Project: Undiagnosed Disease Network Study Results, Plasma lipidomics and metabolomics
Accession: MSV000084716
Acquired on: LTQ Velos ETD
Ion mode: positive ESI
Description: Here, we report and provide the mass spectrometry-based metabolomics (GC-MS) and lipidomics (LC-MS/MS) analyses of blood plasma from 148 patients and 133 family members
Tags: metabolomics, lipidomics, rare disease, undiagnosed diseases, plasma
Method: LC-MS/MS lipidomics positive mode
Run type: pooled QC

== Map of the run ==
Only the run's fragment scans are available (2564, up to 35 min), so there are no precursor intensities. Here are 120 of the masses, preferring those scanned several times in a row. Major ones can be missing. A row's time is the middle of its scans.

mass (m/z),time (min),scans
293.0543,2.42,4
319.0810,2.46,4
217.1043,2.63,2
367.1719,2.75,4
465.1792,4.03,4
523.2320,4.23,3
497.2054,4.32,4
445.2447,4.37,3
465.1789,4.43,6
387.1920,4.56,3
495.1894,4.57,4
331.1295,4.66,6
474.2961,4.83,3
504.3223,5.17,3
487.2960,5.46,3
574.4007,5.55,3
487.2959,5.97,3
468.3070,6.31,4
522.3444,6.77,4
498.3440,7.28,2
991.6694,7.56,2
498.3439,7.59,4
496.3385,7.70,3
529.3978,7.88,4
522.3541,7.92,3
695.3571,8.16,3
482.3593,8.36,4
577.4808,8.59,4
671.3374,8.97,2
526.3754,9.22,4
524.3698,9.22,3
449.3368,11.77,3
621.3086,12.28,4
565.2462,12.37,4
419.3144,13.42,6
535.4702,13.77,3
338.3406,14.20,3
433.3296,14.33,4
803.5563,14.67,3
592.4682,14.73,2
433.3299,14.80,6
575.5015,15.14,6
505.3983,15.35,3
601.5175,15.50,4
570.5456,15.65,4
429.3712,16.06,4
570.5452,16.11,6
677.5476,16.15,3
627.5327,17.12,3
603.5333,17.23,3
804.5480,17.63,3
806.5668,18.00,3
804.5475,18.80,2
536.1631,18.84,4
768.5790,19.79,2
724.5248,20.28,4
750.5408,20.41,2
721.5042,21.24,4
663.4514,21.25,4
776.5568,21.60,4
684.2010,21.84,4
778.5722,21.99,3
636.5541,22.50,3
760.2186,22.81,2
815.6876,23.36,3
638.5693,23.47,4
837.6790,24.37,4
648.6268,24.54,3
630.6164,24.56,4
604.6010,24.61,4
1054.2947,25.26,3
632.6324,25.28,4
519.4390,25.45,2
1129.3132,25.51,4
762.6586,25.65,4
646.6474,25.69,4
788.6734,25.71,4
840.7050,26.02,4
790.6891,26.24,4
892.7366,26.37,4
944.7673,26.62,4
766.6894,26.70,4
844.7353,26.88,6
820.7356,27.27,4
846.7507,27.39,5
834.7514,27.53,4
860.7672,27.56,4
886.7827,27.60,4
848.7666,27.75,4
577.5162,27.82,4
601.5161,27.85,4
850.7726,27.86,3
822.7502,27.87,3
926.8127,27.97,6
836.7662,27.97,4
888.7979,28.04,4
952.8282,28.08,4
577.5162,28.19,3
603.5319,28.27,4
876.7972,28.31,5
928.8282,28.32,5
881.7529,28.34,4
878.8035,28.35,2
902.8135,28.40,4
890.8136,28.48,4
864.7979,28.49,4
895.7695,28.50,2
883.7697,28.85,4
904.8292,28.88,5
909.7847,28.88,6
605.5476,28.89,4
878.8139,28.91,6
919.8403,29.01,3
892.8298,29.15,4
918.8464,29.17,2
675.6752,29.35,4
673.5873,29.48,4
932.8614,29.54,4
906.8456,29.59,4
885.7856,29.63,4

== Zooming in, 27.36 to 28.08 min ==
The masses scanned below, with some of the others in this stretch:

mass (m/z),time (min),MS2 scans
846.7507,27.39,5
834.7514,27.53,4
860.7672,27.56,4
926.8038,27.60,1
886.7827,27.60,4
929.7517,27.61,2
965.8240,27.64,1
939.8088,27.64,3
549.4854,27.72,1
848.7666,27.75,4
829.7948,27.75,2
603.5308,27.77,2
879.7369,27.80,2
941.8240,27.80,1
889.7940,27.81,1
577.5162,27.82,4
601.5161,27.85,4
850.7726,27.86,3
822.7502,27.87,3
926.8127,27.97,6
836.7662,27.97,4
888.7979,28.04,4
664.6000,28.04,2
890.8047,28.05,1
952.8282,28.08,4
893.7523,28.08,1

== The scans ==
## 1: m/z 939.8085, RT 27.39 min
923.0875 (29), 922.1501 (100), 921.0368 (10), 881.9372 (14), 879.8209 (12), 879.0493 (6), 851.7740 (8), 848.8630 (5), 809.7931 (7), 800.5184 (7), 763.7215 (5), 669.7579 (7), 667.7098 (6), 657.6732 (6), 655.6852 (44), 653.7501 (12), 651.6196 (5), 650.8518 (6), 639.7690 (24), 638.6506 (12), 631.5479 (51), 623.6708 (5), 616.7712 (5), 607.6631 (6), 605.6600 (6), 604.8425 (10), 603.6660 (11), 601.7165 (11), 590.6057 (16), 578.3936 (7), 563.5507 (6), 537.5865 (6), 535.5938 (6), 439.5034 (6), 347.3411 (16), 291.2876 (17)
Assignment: Ion formula probably C59H107N2O6+. Another ion of the same compound would help confirm this.

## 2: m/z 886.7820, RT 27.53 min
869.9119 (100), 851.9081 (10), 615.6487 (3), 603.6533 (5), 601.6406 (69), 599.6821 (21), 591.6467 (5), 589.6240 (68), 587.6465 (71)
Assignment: Ion formula C56H104NO6+; adduct and structure open. This scan alone may not settle the call.

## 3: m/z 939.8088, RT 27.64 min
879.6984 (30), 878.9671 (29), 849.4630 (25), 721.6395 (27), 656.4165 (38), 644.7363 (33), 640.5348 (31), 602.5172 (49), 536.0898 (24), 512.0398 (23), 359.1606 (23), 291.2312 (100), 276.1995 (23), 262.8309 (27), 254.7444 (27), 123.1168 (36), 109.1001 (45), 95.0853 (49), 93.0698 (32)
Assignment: Ion formula probably C59H107N2O6+. Another ion of the same compound would help confirm this.

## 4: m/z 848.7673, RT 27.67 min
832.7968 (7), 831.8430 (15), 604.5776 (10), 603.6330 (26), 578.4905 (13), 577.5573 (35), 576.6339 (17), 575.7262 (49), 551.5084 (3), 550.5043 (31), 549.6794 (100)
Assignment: Ion formula probably C53H102NO6+.

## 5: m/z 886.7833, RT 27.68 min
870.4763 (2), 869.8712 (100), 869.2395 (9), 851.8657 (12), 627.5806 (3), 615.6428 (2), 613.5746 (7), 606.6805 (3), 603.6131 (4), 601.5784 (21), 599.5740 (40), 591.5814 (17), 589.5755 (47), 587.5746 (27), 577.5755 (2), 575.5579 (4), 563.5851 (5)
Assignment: Ion formula probably C56H104NO6+. This scan alone may not settle the call.
Fragment ions:
- 587.5746 = C40H75O2+
- 599.5740 = C41H75O2+
- 601.5784 = C40H75NO2+•
- 613.5746 = C38H77O5+

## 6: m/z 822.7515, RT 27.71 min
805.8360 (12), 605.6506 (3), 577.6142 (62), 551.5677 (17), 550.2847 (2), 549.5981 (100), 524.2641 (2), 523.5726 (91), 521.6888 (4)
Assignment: Ion formula probably C51H100NO6+. This scan alone may not settle the call.

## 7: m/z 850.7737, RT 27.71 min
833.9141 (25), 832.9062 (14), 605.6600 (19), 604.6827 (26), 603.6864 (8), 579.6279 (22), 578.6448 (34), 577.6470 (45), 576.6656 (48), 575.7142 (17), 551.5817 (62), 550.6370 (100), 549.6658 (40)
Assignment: Ion formula probably C53H102NO6+. The selected precursor is its M+2 isotope peak.

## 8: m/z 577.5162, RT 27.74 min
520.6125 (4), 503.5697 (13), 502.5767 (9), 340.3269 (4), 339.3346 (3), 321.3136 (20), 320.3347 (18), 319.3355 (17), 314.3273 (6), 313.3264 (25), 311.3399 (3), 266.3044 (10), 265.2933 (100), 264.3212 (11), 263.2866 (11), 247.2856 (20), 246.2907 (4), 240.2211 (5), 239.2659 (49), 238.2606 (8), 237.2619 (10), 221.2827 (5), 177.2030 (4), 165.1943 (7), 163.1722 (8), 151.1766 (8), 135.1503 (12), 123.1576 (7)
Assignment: Ion formula probably C37H69O4+. This scan alone may not settle the call.

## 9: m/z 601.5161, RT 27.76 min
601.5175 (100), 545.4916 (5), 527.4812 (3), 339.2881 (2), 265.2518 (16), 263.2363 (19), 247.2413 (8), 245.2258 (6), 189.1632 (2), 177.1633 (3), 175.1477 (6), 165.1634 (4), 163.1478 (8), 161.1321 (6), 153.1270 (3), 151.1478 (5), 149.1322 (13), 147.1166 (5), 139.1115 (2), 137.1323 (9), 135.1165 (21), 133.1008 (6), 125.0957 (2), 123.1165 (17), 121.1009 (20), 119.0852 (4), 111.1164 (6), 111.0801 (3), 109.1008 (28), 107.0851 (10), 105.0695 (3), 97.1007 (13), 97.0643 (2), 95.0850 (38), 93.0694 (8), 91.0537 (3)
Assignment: Likely formula C39H70O5 ([M+H-H2O]+, ion C39H69O4+).
Fragment ions:
- 91.0537 = C7H7+
- 93.0694 = C7H9+
- 95.0850 = C7H11+
- 97.0643 = C6H9O+
- 97.1007 = C7H13+
- 105.0695 = C8H9+
- 107.0851 = C8H11+
- 109.1008 = C8H13+
- 111.0801 = C7H11O+
- 111.1164 = C8H15+
- 119.0852 = C9H11+
- 121.1009 = C9H13+
- 123.1165 = C9H15+
- 125.0957 = C8H13O+
- 133.1008 = C10H13+
- 135.1165 = C10H15+
- 137.1323 = C10H17+
- 139.1115 = C9H15O+
- 147.1166 = C11H15+
- 149.1322 = C11H17+
- 151.1478 = C11H19+
- 153.1270 = C10H17O+
- 161.1321 = C12H17+
- 163.1478 = C12H19+
- 165.1634 = C12H21+
- 175.1477 = C13H19+
- 177.1633 = C13H21+
- 189.1632 = C14H21+
- 245.2258 = C18H29+
- 247.2413 = C18H31+
- 263.2363 = C18H31O+
- 265.2518 = C18H33O+
- 339.2881 = C21H39O3+
- 527.4812 = C36H63O2+ loss of C3H6O2
- 545.4916 = C36H65O3+ loss of C3H4O
- 601.5175 = C39H69O4+ precursor

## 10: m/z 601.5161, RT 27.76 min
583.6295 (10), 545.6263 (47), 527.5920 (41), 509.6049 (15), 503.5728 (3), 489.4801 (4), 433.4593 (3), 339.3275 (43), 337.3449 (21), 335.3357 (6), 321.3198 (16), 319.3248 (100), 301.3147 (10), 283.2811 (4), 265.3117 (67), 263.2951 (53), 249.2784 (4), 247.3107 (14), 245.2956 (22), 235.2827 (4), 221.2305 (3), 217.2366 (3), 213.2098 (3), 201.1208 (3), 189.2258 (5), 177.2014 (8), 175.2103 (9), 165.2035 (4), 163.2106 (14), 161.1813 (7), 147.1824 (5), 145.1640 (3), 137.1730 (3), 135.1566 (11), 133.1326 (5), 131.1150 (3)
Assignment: Ion formula probably C39H69O4+. This scan alone may not settle the call.

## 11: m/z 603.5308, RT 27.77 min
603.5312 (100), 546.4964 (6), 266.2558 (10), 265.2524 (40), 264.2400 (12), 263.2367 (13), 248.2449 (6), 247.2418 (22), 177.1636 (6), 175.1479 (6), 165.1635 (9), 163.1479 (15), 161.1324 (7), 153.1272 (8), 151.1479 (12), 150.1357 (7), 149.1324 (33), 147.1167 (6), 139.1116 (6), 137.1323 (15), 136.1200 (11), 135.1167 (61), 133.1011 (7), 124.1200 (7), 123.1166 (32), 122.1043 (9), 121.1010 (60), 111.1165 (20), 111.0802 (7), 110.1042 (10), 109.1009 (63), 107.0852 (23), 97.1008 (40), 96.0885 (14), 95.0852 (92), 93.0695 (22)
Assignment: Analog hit: DG 34:1 | [M+H-H2O]+ | delta +26.0157 | +C2H2. Ion formula C39H71O4+. Treat the relationship as a lead only.
Fragment ions:
- 93.0695 = C7H9+
- 95.0852 = C7H11+
- 97.1008 = C7H13+
- 107.0852 = C8H11+
- 109.1009 = C8H13+
- 111.0802 = C7H11O+
- 111.1165 = C8H15+
- 121.1010 = C9H13+
- 123.1166 = C9H15+
- 133.1011 = C10H13+
- 135.1167 = C10H15+
- 137.1323 = C10H17+
- 147.1167 = C11H15+
- 149.1324 = C11H17+
- 151.1479 = C11H19+
- 161.1324 = C12H17+
- 163.1479 = C12H19+
- 165.1635 = C12H21+
- 175.1479 = C13H19+
- 177.1636 = C13H21+
- 247.2418 = C18H31+
- 265.2524 = C18H33O+
- 603.5312 = C39H71O4+ precursor

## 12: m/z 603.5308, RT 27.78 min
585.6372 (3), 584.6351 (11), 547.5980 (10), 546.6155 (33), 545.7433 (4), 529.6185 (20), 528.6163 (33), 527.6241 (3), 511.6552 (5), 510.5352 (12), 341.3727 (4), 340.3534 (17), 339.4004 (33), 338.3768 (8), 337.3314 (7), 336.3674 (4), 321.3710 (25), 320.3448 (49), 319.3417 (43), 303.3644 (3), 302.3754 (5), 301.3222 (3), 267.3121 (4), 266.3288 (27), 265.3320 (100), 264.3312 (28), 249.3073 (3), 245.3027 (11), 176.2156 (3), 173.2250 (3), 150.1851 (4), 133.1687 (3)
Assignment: Ion formula probably C39H71O4+. This scan alone may not settle the call.

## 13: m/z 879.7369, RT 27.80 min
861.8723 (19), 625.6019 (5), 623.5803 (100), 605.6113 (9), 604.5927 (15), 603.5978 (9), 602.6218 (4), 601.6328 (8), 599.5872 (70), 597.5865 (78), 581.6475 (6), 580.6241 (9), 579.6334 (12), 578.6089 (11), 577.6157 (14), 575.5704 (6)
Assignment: Ion formula C55H100NaO6+; adduct and structure open. This scan alone may not settle the call.

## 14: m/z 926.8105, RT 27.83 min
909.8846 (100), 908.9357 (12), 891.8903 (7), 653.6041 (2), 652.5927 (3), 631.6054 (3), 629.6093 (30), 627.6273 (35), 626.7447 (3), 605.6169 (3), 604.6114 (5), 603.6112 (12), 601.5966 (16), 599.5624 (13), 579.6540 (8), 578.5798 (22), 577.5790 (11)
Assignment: Ion formula probably C59H108NO6+. This scan alone may not settle the call.

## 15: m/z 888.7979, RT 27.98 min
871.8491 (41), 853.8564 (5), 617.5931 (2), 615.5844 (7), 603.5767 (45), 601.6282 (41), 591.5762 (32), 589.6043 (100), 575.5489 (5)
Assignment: Ion formula C56H106NO6+; adduct and structure open. This scan alone may not settle the call.

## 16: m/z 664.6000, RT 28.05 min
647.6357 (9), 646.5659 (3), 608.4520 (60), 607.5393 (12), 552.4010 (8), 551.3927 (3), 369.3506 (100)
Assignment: CE 18:3, C45H74O2, [M+NH4]+; cholesteryl ester by its class-specific fragments.
Fragment ions:
- 369.3506 = C27H45+

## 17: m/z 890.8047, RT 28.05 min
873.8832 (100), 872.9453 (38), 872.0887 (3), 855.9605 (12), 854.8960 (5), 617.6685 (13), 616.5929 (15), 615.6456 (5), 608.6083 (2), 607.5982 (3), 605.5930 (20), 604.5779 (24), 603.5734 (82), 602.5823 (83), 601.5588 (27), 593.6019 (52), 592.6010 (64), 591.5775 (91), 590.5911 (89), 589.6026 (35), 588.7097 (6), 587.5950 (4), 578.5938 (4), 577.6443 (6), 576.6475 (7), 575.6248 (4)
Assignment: Ion formula probably C56H106NO6+. The selected precursor is its M+2 isotope peak.

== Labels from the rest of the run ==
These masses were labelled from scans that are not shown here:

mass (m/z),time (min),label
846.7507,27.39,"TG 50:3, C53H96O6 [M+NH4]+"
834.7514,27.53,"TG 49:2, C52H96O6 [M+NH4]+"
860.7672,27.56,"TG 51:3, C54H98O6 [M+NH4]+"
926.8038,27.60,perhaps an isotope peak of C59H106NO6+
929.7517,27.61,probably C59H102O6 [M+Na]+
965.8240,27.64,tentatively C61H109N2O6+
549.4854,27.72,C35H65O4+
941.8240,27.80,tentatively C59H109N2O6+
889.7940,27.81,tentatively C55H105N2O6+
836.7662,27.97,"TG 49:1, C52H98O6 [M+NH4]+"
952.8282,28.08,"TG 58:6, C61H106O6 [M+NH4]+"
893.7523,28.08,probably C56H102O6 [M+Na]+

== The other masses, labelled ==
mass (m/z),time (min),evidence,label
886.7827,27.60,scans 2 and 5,probably C56H104NO6+
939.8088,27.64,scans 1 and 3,tentatively C59H107N2O6+
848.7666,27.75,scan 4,tentatively C53H102NO6+
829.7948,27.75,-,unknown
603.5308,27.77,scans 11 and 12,C39H71O4+
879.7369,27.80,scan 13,probably C55H100NaO6+
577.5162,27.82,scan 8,tentatively C37H69O4+
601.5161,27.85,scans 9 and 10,probably C39H70O5 [M+H-H2O]+
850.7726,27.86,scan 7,perhaps an isotope peak of C53H102NO6+
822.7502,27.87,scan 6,tentatively C51H100NO6+
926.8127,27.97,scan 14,tentatively C59H108NO6+
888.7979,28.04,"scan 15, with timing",probably [M+NH4]+ of the molecule that gives 893.7523 (C56H102O6)
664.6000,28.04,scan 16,"CE 18:3, C45H74O2 [M+NH4]+"
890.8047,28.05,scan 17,perhaps an isotope peak of C56H106NO6+

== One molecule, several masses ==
- At 28.08 min, 2 masses probably come from one molecule, C56H102O6: 893.7523 [M+Na]+ and 888.7979 [M+NH4]+.